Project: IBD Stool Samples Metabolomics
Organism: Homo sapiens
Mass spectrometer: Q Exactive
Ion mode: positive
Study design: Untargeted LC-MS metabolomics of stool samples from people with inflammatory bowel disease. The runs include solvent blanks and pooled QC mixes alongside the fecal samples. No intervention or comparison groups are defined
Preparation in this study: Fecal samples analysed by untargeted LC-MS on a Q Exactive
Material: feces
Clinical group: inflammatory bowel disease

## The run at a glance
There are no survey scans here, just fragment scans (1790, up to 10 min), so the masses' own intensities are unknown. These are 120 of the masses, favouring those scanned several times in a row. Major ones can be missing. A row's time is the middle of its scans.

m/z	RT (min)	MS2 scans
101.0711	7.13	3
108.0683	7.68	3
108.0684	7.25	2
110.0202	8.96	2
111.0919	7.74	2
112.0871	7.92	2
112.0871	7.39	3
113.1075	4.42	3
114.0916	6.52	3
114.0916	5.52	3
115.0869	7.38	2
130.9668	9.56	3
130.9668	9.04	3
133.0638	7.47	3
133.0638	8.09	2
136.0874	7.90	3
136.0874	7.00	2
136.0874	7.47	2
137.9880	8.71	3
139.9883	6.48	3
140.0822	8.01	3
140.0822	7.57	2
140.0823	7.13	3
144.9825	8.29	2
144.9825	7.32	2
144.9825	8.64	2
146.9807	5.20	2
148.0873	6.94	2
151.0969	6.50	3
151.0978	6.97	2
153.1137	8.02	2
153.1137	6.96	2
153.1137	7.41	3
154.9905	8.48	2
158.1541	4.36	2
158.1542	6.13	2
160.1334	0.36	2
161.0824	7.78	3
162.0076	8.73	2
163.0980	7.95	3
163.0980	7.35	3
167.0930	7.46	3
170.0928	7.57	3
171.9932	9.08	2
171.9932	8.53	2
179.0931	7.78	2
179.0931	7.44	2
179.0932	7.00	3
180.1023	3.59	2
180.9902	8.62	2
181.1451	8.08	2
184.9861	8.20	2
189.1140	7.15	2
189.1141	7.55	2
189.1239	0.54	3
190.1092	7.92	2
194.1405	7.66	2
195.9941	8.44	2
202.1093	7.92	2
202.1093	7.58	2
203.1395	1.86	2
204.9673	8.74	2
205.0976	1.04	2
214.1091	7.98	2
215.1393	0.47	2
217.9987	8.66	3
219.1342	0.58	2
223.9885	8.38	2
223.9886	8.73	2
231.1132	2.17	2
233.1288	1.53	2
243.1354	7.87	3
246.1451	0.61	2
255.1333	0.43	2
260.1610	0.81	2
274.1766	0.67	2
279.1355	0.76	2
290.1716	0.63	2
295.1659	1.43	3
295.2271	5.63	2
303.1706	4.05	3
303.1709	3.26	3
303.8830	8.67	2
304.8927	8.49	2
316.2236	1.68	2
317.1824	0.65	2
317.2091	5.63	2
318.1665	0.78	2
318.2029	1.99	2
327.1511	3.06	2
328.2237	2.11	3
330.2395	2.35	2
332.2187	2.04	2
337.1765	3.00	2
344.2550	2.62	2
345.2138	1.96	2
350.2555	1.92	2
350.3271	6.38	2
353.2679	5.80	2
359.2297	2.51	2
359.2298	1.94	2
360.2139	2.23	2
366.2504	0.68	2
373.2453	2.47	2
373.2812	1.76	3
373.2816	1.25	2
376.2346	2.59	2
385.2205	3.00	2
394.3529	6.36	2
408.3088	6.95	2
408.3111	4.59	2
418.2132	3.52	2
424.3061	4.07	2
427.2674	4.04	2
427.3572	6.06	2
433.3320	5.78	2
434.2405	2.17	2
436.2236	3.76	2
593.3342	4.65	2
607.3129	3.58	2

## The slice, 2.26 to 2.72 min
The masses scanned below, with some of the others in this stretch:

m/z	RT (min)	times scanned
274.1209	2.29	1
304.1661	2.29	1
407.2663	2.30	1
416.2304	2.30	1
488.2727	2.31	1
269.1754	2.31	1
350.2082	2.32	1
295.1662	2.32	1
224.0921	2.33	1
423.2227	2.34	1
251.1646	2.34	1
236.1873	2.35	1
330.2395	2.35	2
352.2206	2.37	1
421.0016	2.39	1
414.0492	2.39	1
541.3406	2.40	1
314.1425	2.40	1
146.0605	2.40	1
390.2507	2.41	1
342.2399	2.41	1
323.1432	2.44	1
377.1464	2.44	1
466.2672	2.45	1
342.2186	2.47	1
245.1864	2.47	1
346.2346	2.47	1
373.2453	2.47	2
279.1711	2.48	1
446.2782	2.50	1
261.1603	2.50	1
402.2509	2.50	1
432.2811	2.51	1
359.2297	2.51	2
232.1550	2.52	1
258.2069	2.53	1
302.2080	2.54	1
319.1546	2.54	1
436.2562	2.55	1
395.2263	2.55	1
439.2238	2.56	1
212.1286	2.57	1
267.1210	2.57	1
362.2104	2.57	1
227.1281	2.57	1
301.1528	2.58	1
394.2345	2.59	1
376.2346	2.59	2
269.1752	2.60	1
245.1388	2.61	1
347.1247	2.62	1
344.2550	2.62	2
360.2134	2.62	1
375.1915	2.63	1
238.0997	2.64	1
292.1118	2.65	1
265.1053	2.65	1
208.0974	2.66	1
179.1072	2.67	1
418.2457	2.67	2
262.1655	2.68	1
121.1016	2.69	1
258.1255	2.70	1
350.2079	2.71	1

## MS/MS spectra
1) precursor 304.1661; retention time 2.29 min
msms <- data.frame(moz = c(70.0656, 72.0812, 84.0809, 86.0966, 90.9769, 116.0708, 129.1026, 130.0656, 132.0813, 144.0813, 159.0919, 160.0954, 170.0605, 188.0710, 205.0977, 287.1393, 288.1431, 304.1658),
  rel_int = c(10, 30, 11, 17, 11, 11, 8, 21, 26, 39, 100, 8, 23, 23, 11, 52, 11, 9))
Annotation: [M+H]+ of C16H21N3O3; probably Val-trp, CC(C)C(N)C(=O)NC(Cc1c[nH]c2ccccc12)C(=O)O or a near isomer. Likely class: Carboxylic acids and derivatives.
Assigned peaks:
304.1658: precursor
287.1393: C16H19N2O3+ (loss of NH3)
205.0977: C11H13N2O2+ (loss of C5H9NO)
188.0710: C11H10NO2+
170.0605: C11H8NO+
159.0919: C10H11N2+
144.0813: C10H10N+
132.0813: C9H10N+
130.0656: C9H8N+
129.1026: C6H13N2O+
116.0708: C5H10NO2+
86.0966: C5H12N+
84.0809: C5H10N+
72.0812: C4H10N+
70.0656: C4H8N+

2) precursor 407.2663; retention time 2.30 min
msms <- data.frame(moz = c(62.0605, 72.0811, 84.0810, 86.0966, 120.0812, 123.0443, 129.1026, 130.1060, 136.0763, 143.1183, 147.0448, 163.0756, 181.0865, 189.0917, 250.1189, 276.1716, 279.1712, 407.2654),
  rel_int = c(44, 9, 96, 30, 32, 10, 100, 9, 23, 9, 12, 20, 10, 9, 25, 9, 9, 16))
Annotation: [M+H]+ of C21H34N4O4; a weak lead is Lys-Phe-Leu, CC(C)CC(NC(=O)C(Cc1ccccc1)NC(=O)C(N)CCCCN)C(=O)O or something close to it. This scan alone may not settle the call.
Chance of each structure for C21H34N4O4 [M+H]+:
0.07 Lys-Phe-Leu, CC(C)CC(NC(=O)C(Cc1ccccc1)NC(=O)C(N)CCCCN)C(=O)O
0.04 Lys-Phe-Ile, CCC(C)C(NC(=O)C(Cc1ccccc1)NC(=O)C(N)CCCCN)C(=O)O
0.89 other
Assigned peaks:
407.2654: precursor
279.1712: C15H23N2O3+
276.1716: C15H22N3O2+
250.1189: C12H16N3O3+
189.0917: C12H13O2+
181.0865: C10H13O3+
163.0756: C10H11O2+
147.0448: C9H7O2+
143.1183: C7H15N2O+
136.0763: C8H10NO+
129.1026: C6H13N2O+
123.0443: C7H7O2+
120.0812: C8H10N+
86.0966: C5H12N+
84.0810: C5H10N+
72.0811: C4H10N+
62.0605: C2H8NO+

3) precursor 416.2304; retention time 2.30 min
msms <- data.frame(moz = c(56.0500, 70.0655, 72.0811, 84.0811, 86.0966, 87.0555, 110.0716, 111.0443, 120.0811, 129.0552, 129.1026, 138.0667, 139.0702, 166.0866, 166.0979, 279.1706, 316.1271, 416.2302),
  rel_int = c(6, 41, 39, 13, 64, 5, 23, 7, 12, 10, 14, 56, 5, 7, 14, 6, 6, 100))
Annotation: [M+H]+ of C21H29N5O4; a weak lead is CC(C)CC(NC(=O)C(N)Cc1cnc[nH]1)C(=O)NC(Cc1ccccc1)C(=O)O or something close to it. This scan alone may not settle the call.
Assigned peaks:
416.2302: precursor
279.1706: C15H23N2O3+
166.0979: C8H12N3O+
166.0866: C9H12NO2+
138.0667: C6H8N3O+
129.1026: C6H13N2O+
129.0552: C6H9O3+
120.0811: C8H10N+
111.0443: C6H7O2+
110.0716: C5H8N3+
87.0555: C3H7N2O+
86.0966: C5H12N+
84.0811: C5H10N+
72.0811: C4H10N+
70.0655: C4H8N+
56.0500: C3H6N+

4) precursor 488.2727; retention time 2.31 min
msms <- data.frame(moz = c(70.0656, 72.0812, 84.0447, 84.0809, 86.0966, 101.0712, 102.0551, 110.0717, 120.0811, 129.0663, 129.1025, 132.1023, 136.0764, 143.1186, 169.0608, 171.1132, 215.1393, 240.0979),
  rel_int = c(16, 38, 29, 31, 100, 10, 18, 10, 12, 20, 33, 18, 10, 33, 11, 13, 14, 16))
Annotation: Ion C21H38N5O8+, likely [M+H]+ of C21H37N5O8; structure open.
Assigned peaks:
240.0979: C10H14N3O4+
215.1393: C10H19N2O3+
171.1132: C8H15N2O2+
169.0608: C7H9N2O3+
143.1186: C7H15N2O+
136.0764: C8H10NO+
132.1023: C6H14NO2+
129.1025: C6H13N2O+
129.0663: C5H9N2O2+
120.0811: C8H10N+
110.0717: C5H8N3+
102.0551: C4H8NO2+
101.0712: C4H9N2O+
86.0966: C5H12N+
84.0809: C5H10N+
84.0447: C4H6NO+
72.0812: C4H10N+
70.0656: C4H8N+

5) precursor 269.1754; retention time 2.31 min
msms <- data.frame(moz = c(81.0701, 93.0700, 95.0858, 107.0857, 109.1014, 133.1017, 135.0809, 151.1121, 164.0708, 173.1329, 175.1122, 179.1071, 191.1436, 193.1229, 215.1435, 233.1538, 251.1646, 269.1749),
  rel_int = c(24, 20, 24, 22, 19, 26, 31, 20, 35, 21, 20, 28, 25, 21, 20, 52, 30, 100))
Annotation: Ion C15H25O4+, likely [M+H]+ of C15H24O4; structure open.
Chance of each structure for C15H24O4 [M+H]+:
0.10 Deoxydihydro-artemisinin, CC1CCC2C(C)C(O)OC3OC4(C)CCC1C32O4
0.03 CC1CCC2C(C)COC3OC4(C)CCC1C32OO4
0.87 other
Assigned peaks:
269.1749: precursor
251.1646: C15H23O3+ (loss of H2O)
233.1538: C15H21O2+ (loss of 2 H2O)
215.1435: C15H19O+ (loss of 3 H2O)
193.1229: C12H17O2+ (loss of C3H8O2)
191.1436: C13H19O+ (loss of C2H6O3)
179.1071: C11H15O2+ (loss of C4H10O2)
175.1122: C12H15O+
173.1329: C13H17+
151.1121: C10H15O+
135.0809: C9H11O+
133.1017: C10H13+
109.1014: C8H13+
107.0857: C8H11+
95.0858: C7H11+
93.0700: C7H9+
81.0701: C6H9+

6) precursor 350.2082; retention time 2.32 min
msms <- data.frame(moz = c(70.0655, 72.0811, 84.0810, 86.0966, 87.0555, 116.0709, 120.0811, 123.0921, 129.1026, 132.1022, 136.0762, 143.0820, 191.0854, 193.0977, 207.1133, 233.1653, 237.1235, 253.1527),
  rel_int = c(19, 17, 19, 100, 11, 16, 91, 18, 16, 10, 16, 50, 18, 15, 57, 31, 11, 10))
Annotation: [M+H]+ of C18H27N3O4; a weak lead is Leu-Ala-Phe, CC(C)CC(N)C(=O)NC(C)C(=O)NC(Cc1ccccc1)C(=O)O or something close to it.
Assigned peaks:
237.1235: C12H17N2O3+
233.1653: C14H21N2O+
207.1133: C11H15N2O2+
193.0977: C10H13N2O2+
191.0854: C15H11+
143.0820: C6H11N2O2+
136.0762: C8H10NO+
132.1022: C6H14NO2+
129.1026: C6H13N2O+
123.0921: C7H11N2+
120.0811: C8H10N+
116.0709: C5H10NO2+
87.0555: C3H7N2O+
86.0966: C5H12N+
84.0810: C5H10N+
72.0811: C4H10N+
70.0655: C4H8N+

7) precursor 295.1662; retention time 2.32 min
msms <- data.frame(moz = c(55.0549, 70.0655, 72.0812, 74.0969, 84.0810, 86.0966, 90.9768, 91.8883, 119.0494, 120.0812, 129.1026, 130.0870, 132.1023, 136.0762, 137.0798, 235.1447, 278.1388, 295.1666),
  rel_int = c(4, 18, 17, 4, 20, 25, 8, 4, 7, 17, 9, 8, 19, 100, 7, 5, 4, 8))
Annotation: Ion C15H23N2O4+, likely [M+H]+ of C15H22N2O4; structure open. Likely class: Carboxylic acids and derivatives.
Assigned peaks:
295.1666: precursor
278.1388: C15H20NO4+ (loss of NH3)
235.1447: C13H19N2O2+ (loss of C2H4O2)
136.0762: C8H10NO+
132.1023: C6H14NO2+
130.0870: C6H12NO2+
129.1026: C6H13N2O+
120.0812: C8H10N+
119.0494: C8H7O+
86.0966: C5H12N+
84.0810: C5H10N+
72.0812: C4H10N+
70.0655: C4H8N+

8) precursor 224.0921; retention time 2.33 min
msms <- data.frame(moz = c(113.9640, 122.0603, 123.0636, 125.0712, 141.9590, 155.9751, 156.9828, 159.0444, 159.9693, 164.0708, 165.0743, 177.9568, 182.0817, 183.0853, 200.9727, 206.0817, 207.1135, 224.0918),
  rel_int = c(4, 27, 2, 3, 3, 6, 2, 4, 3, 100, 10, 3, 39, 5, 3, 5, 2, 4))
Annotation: Ion C11H14NO4+, likely [M+H]+ of C11H13NO4; structure open. Likely class: Phenylpropanoic acids.
Chance of each structure for C11H13NO4 [M+H]+:
0.26 3-(3-acetamido-4-hydroxyphenyl)propanoic acid, CC(=O)Nc1cc(CCC(=O)O)ccc1O
0.74 other
Assigned peaks:
224.0918: precursor
206.0817: C11H12NO3+ (loss of H2O)
182.0817: C9H12NO3+ (loss of C2H2O)
164.0708: C9H10NO2+ (loss of C2H4O2)
159.0444: C10H7O2+
122.0603: C7H8NO+

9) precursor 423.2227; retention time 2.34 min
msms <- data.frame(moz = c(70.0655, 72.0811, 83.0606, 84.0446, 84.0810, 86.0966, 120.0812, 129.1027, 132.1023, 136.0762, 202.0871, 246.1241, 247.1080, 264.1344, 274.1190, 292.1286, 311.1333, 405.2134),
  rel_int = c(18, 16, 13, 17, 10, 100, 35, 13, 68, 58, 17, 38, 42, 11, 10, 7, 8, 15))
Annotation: Ion C20H31N4O6+, likely [M+H]+ of C20H30N4O6; structure open. Likely class: Polypeptides.
Chance of each structure for C20H30N4O6 [M+H]+:
0.17 Gln-Tyr-Leu, CC(C)CC(NC(=O)C(Cc1ccc(O)cc1)NC(=O)C(N)CCC(N)=O)C(=O)O
0.14 Gln-Tyr-Ile, CCC(C)C(NC(=O)C(Cc1ccc(O)cc1)NC(=O)C(N)CCC(N)=O)C(=O)O
0.69 other
Assigned peaks:
405.2134: C20H29N4O5+ (loss of H2O)
274.1190: C14H16N3O3+
264.1344: C13H18N3O3+
247.1080: C13H15N2O3+
246.1241: C13H16N3O2+
202.0871: C12H12NO2+
136.0762: C8H10NO+
132.1023: C6H14NO2+
129.1027: C6H13N2O+
120.0812: C8H10N+
86.0966: C5H12N+
84.0810: C5H10N+
84.0446: C4H6NO+
83.0606: C4H7N2+
72.0811: C4H10N+
70.0655: C4H8N+

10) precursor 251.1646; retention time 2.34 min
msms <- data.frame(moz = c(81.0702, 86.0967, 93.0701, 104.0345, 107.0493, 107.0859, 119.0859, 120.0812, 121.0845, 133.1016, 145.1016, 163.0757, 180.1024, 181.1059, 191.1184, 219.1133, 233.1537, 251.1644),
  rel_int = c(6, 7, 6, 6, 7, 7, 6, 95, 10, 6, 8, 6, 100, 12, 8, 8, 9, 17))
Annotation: Small ions: 145.1016 C11H13+, 133.1016 C10H13+, 119.0859 C9H11+, 107.0859 C8H11+, 107.0493 C7H7O+, 93.0701 C7H9+, 86.0967 C5H12N+, 81.0702 C6H9+.

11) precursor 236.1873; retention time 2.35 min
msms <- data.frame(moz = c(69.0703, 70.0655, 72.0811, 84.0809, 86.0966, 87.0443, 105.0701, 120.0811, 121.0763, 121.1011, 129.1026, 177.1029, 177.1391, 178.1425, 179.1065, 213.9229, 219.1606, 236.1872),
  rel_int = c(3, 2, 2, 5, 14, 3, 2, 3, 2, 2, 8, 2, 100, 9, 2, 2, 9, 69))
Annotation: The ion is C12H22N5+.
Assigned peaks:
236.1872: precursor
219.1606: C12H19N4+ (loss of NH3)
177.1391: C11H17N2+ (loss of CH5N3)
86.0966: C5H12N+
84.0809: C5H10N+

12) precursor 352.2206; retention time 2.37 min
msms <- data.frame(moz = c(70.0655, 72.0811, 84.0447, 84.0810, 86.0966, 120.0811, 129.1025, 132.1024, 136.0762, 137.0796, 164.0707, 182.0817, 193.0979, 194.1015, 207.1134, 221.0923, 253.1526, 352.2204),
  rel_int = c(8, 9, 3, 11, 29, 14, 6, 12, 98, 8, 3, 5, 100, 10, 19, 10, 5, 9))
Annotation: Tentative composition C16H31N3NaO4+.
Assigned peaks:
352.2204: precursor
253.1526: C11H22N2NaO3+ (loss of C5H9NO)
193.0979: C10H13N2O2+
182.0817: C9H12NO3+
136.0762: C8H10NO+
132.1024: C6H14NO2+
129.1025: C6H13N2O+
120.0811: C8H10N+
86.0966: C5H12N+
84.0810: C5H10N+
72.0811: C4H10N+
70.0655: C4H8N+

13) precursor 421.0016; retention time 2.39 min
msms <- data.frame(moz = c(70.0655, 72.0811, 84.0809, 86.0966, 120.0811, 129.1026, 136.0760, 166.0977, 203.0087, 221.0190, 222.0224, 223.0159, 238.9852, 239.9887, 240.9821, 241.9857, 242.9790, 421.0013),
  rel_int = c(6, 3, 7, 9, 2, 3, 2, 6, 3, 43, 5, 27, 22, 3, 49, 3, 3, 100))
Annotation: Small ions: 166.0977 C8H12N3O+, 129.1026 C6H13N2O+, 86.0966 C5H12N+, 84.0809 C5H10N+, 72.0811 C4H10N+, 70.0655 C4H8N+. Often a marker: 86.0966 (leucine or isoleucine immonium); isomers are possible.

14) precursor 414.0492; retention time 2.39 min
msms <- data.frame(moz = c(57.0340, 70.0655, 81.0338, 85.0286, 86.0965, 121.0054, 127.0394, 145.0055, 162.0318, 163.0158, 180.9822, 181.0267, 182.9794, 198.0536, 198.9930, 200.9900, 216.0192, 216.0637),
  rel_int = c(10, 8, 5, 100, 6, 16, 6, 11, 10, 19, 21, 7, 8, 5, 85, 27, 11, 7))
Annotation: The ion is C12H23Cl3NO8+. Likely class: Organooxygen compounds.
Assigned peaks:
216.0637: C6H15ClNO5+
216.0192: C6H12Cl2NO3+
198.9930: C6H9Cl2O3+
198.0536: C6H13ClNO4+
181.0267: C6H10ClO4+
180.9822: C6H7Cl2O2+
163.0158: C6H8ClO3+
162.0318: C6H9ClNO2+
145.0055: C6H6ClO2+
127.0394: C6H7O3+
121.0054: C4H6ClO2+
85.0286: C4H5O2+
81.0338: C5H5O+
57.0340: C3H5O+

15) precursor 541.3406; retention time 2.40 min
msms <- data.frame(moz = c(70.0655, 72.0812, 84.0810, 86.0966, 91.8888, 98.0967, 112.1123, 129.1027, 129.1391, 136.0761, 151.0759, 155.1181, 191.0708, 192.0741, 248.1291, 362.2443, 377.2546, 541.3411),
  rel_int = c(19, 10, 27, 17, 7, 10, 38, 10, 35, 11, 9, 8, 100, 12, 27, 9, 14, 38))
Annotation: Ion C30H45N4O5+, likely [M+H]+ of C30H44N4O5; structure open.
Assigned peaks:
541.3411: precursor
377.2546: C20H33N4O3+
362.2443: C20H32N3O3+
248.1291: C14H18NO3+
191.0708: C11H11O3+
155.1181: C8H15N2O+
151.0759: C9H11O2+
136.0761: C8H10NO+
129.1391: C7H17N2+
129.1027: C6H13N2O+
112.1123: C7H14N+
98.0967: C6H12N+
86.0966: C5H12N+
84.0810: C5H10N+
72.0812: C4H10N+
70.0655: C4H8N+

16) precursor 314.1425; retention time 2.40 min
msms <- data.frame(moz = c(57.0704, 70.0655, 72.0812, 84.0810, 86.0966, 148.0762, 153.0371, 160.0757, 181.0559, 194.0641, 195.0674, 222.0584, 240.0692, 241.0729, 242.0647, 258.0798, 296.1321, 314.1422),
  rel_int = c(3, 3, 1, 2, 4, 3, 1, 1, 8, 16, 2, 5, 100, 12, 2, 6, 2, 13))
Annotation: Ion C15H24NO4S+, likely [M+H]+ of C15H23NO4S; structure open.
Assigned peaks:
314.1422: precursor
258.0798: C11H16NO4S+ (loss of C4H8)
240.0692: C11H14NO3S+ (loss of C4H10O)
194.0641: C10H12NOS+
86.0966: C5H12N+

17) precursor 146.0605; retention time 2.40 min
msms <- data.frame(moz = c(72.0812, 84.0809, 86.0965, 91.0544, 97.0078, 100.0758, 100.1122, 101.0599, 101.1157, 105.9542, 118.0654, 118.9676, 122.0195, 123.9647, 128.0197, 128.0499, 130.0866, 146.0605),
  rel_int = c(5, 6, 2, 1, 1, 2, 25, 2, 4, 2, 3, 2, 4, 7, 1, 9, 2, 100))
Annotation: The ion is C9H8NO+. This scan alone may not settle the call.

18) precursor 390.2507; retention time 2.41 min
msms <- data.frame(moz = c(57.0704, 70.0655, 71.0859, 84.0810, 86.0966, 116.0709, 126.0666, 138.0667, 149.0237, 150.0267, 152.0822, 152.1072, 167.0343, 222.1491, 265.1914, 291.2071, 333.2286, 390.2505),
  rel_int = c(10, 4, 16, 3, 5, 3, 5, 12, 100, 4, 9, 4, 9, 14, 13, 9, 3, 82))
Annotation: Small ions: 152.0822 C7H10N3O+, 138.0667 C6H8N3O+, 126.0666 C5H8N3O+, 71.0859 C5H11+, 57.0704 C4H9+. Candidate ion formulas, none certain: C20H32N5O3+, score 0.43.

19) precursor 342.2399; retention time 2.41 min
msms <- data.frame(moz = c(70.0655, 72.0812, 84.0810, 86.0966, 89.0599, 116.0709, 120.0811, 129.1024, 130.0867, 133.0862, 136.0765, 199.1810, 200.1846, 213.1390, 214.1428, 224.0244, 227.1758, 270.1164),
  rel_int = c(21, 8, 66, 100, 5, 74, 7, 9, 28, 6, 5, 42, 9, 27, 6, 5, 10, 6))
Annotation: Ion C17H32N3O4+, likely [M+H]+ of C17H31N3O4; structure open.
Chance of each structure for C17H31N3O4 [M+H]+:
0.06 Ile-Ile-Pro, CCC(C)C(N)C(=O)NC(C(=O)N1CCCC1C(=O)O)C(C)CC
0.03 Ile-Leu-Pro, CCC(C)C(N)C(=O)NC(CC(C)C)C(=O)N1CCCC1C(=O)O
0.03 Leu-Ile-Pro, CCC(C)C(NC(=O)C(N)CC(C)C)C(=O)N1CCCC1C(=O)O
0.88 other
Assigned peaks:
227.1758: C12H23N2O2+
213.1390: C14H17N2+
199.1810: C11H23N2O+
136.0765: C8H10NO+
130.0867: C6H12NO2+
129.1024: C6H13N2O+
120.0811: C8H10N+
116.0709: C5H10NO2+
86.0966: C5H12N+
84.0810: C5H10N+
72.0812: C4H10N+
70.0655: C4H8N+

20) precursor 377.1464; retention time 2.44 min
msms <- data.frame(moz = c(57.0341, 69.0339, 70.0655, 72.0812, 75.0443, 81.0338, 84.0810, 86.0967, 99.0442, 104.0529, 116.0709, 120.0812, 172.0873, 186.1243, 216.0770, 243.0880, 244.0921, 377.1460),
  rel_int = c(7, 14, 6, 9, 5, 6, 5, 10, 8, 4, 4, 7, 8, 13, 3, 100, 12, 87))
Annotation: C17H20N4O6, [M+H]+: Riboflavin or an isomer (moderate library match). Cc1cc2nc3c(=O)[nH]c(=O)nc-3n(CC(O)C(O)C(O)CO)c2cc1C. Class: Organoheterocyclic compounds / Pteridines and derivatives.
Assigned peaks:
377.1460: precursor
243.0880: C12H11N4O2+
216.0770: C11H10N3O2+
172.0873: C10H10N3+
99.0442: C5H7O2+
81.0338: C5H5O+
75.0443: C3H7O2+
69.0339: C4H5O+
57.0341: C3H5O+

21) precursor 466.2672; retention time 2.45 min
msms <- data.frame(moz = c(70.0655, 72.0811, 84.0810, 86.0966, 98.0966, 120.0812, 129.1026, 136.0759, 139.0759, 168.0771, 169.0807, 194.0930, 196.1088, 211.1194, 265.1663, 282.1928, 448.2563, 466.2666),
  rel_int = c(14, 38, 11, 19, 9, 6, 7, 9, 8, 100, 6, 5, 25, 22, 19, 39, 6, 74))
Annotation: Tentative composition C22H36N5O6+. Another ion of the same compound would help confirm this.
Assigned peaks:
466.2666: precursor
448.2563: C22H34N5O5+ (loss of H2O)
282.1928: C13H24N5O2+
265.1663: C13H21N4O2+
211.1194: C9H15N4O2+
196.1088: C9H14N3O2+
194.0930: C9H12N3O2+
168.0771: C7H10N3O2+
139.0759: C8H11O2+
136.0759: C8H10NO+
129.1026: C6H13N2O+
120.0812: C8H10N+
98.0966: C6H12N+
86.0966: C5H12N+
84.0810: C5H10N+
72.0811: C4H10N+
70.0655: C4H8N+

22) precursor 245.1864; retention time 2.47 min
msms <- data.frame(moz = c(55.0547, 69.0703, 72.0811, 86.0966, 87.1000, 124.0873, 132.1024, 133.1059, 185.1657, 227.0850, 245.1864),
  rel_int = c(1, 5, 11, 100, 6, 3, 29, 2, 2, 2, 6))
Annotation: H-Leu-Ile-OH, C12H24N2O3, [M+H]+, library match (level 2). SMILES CCC(C)C(NC(=O)C(N)CC(C)C)C(=O)O Stereochemistry is not determined. Compound class: Organic acids and derivatives > Carboxylic acids and derivatives.
Assigned peaks:
245.1864: precursor
185.1657: C10H21N2O+ (loss of C2H4O2)
132.1024: C6H14NO2+
86.0966: C5H12N+
72.0811: C4H10N+
69.0703: C5H9+
55.0547: C4H7+

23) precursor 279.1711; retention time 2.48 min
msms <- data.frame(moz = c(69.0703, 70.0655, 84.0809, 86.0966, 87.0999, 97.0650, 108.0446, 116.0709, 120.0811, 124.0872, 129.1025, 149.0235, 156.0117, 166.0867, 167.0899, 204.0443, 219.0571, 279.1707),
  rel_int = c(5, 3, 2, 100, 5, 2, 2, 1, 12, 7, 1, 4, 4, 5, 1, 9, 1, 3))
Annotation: Ion C15H23N2O3+, likely [M+H]+ of C15H22N2O3; structure open. Likely class: Carboxylic acids and derivatives.
Chance of each structure for C15H22N2O3 [M+H]+:
0.16 H-Ile-Phe, CCC(C)C(N)C(=O)NC(Cc1ccccc1)C(=O)O
0.12 H-Leu-Phe-OH, CC(C)CC(N)C(=O)NC(Cc1ccccc1)C(=O)O
0.72 other
Assigned peaks:
279.1707: precursor
166.0867: C9H12NO2+
149.0235: C8H5O3+
120.0811: C8H10N+
86.0966: C5H12N+
69.0703: C5H9+

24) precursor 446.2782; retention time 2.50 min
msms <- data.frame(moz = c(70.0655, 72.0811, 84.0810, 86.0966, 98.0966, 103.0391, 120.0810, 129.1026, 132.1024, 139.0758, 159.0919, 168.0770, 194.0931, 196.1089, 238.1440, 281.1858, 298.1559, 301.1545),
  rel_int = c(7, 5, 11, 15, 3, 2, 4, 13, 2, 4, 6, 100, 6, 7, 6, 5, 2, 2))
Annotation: Small ions: 168.0770 C7H10N3O2+, 159.0919 C10H11N2+, 129.1026 C6H13N2O+, 86.0966 C5H12N+, 84.0810 C5H10N+, 72.0811 C4H10N+, 70.0655 C4H8N+.

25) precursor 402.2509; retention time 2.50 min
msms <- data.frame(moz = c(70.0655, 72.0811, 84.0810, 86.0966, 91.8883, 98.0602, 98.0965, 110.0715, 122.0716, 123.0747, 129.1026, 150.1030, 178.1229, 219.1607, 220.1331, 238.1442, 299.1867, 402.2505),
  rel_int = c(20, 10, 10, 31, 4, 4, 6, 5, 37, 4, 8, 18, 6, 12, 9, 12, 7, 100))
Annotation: Tentative composition C21H32N5O3+. Likely class: Diazinanes.
Chance of each structure for C21H31N5O3 [M+H]+:
0.43 6-hydroxy buspirone, O=C1CC2(CCCC2)C(O)C(=O)N1CCCCN1CCN(c2ncccn2)CC1
0.57 other
Assigned peaks:
402.2505: precursor
299.1867: C17H23N4O+
238.1442: C13H20NO3+
220.1331: C13H18NO2+
219.1607: C12H19N4+
178.1229: C11H16NO+
150.1030: C8H12N3+
129.1026: C6H13N2O+
122.0716: C6H8N3+
110.0715: C5H8N3+
98.0965: C6H12N+
98.0602: C5H8NO+
86.0966: C5H12N+
84.0810: C5H10N+
72.0811: C4H10N+
70.0655: C4H8N+

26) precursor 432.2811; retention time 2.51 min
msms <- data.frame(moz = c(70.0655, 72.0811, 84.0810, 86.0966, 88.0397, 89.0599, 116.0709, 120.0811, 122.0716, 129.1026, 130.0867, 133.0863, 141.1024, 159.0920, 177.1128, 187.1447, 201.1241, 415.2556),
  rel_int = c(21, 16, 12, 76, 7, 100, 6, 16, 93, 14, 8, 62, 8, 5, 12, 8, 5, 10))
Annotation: The ion is C18H42NO10+. Likely class: Organooxygen compounds.
Assigned peaks:
415.2556: C18H39O10+ (loss of NH3)
177.1128: C8H17O4+
133.0863: C6H13O3+
89.0599: C4H9O2+

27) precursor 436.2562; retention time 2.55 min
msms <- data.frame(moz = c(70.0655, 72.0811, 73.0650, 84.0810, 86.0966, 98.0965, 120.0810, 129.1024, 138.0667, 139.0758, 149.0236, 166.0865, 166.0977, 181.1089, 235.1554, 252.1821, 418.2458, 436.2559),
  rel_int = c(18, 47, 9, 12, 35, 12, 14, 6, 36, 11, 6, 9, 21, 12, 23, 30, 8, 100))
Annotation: The ion is C21H34N5O5+. Another ion of the same compound would help confirm this.
Assigned peaks:
436.2559: precursor
418.2458: C21H32N5O4+ (loss of H2O)
181.1089: C8H13N4O+
166.0977: C8H12N3O+
166.0865: C9H12NO2+
149.0236: C8H5O3+
139.0758: C8H11O2+
138.0667: C6H8N3O+
129.1024: C6H13N2O+
120.0810: C8H10N+
98.0965: C6H12N+
86.0966: C5H12N+
84.0810: C5H10N+
73.0650: C4H9O+
72.0811: C4H10N+
70.0655: C4H8N+

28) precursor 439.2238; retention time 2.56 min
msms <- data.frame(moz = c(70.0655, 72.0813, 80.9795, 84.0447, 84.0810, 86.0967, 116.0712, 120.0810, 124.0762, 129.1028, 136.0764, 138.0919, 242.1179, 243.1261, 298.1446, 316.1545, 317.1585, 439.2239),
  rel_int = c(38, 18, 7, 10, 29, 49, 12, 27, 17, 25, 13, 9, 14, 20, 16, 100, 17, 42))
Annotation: Tentative composition C25H31N2O5+.
Assigned peaks:
439.2239: precursor
316.1545: C18H22NO4+
298.1446: C18H20NO3+
243.1261: C15H17NO2+•
242.1179: C15H16NO2+
138.0919: C8H12NO+
136.0764: C8H10NO+
129.1028: C6H13N2O+
124.0762: C7H10NO+
120.0810: C8H10N+
116.0712: C5H10NO2+
86.0967: C5H12N+
84.0810: C5H10N+
84.0447: C4H6NO+
72.0813: C4H10N+
70.0655: C4H8N+

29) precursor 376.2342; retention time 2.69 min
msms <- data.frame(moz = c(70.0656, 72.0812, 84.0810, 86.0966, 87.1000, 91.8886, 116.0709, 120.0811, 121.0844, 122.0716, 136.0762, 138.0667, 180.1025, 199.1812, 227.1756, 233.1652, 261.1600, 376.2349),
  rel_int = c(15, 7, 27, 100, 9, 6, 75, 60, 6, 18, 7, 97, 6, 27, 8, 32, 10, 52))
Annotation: Small ions: 138.0667 C6H8N3O+, 136.0762 C8H10NO+, 122.0716 C6H8N3+, 120.0811 C8H10N+, 116.0709 C5H10NO2+, 86.0966 C5H12N+, 84.0810 C5H10N+, 72.0812 C4H10N+, 70.0656 C4H8N+. Often a marker: 120.0811 (phenylalanine immonium), 86.0966 (leucine or isoleucine immonium), 84.0810 (lysine or pipecolate immonium); isomers are possible.

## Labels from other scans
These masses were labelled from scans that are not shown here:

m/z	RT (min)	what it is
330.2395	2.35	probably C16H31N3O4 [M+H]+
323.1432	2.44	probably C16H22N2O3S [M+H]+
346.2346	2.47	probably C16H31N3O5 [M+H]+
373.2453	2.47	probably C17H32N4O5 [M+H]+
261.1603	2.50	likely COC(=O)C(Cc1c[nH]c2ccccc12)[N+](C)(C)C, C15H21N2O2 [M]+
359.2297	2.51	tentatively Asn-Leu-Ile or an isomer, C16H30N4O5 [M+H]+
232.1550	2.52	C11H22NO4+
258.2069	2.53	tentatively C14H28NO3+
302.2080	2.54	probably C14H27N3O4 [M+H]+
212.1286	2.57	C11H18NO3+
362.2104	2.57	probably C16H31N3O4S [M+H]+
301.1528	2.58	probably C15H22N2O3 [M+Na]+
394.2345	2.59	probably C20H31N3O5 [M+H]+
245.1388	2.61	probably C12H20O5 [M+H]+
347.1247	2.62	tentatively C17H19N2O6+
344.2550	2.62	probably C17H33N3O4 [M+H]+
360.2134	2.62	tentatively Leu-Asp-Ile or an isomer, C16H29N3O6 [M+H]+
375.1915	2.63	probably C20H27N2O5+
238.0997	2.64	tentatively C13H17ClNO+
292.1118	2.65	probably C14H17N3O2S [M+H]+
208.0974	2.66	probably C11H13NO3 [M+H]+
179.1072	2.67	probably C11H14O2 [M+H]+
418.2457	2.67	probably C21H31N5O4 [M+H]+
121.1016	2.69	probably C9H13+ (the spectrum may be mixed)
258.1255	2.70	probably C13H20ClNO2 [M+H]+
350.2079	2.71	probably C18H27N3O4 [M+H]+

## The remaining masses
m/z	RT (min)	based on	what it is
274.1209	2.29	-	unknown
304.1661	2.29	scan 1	likely Val-trp or an isomer, C16H21N3O3 [M+H]+
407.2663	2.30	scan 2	tentatively Lys-Phe-Leu or an isomer, C21H34N4O4 [M+H]+
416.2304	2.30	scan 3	tentatively CC(C)CC(NC(=O)C(N)Cc1cnc[nH]1)C(=O)NC(Cc1ccccc1)C(=O)O or an isomer, C21H29N5O4 [M+H]+
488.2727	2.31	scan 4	probably C21H37N5O8 [M+H]+
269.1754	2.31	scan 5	probably C15H24O4 [M+H]+
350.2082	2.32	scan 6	tentatively Leu-Ala-Phe or an isomer, C18H27N3O4 [M+H]+
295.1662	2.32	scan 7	probably C15H22N2O4 [M+H]+
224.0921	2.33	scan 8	probably C11H13NO4 [M+H]+
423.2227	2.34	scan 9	probably C20H30N4O6 [M+H]+
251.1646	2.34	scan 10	unknown
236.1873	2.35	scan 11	C12H22N5+
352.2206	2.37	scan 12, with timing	probably [M+Na]+ of the molecule that gives 330.2395 (C16H31N3O4)
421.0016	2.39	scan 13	unknown
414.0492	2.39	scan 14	C12H23Cl3NO8+
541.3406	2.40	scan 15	probably C30H44N4O5 [M+H]+
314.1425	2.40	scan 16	probably C15H23NO4S [M+H]+
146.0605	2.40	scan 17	probably C9H8NO+
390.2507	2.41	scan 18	unknown
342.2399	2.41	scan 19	probably C17H31N3O4 [M+H]+
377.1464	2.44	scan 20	tentatively Riboflavin or an isomer, C17H20N4O6 [M+H]+
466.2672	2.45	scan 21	tentatively C22H36N5O6+
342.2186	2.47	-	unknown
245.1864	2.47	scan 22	putatively H-Leu-Ile-OH or an isomer, C12H24N2O3 [M+H]+
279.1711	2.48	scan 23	probably C15H22N2O3 [M+H]+
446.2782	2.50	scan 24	unknown
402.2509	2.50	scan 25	tentatively C21H32N5O3+
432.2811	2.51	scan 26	C18H42NO10+
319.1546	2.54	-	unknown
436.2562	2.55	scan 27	probably C21H34N5O5+
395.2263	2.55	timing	probably [M+Na]+ of the molecule that gives 373.2453 (C17H32N4O5)
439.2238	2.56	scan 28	tentatively C25H31N2O5+
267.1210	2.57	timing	probably [M+Na]+ of the molecule that gives 245.1388 (C12H20O5)
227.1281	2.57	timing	probably [M+H-H2O]+ of the molecule that gives 245.1388 (C12H20O5)
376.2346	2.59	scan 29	unknown
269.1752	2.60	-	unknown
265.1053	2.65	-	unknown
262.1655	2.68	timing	probably [M+NH4]+ of the molecule that gives 245.1388 (C12H20O5)

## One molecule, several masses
- At 2.35 min, 2 masses probably come from one molecule, C16H31N3O4: 330.2395 [M+H]+ and 352.2206 [M+Na]+.
- At 2.47 min, 2 masses probably come from one molecule, C17H32N4O5: 373.2453 [M+H]+ and 395.2263 [M+Na]+.
- At 2.61 min, 4 masses probably come from one molecule, C12H20O5: 245.1388 [M+H]+, 267.1210 [M+Na]+, 262.1655 [M+NH4]+ and 227.1281 [M+H-H2O]+.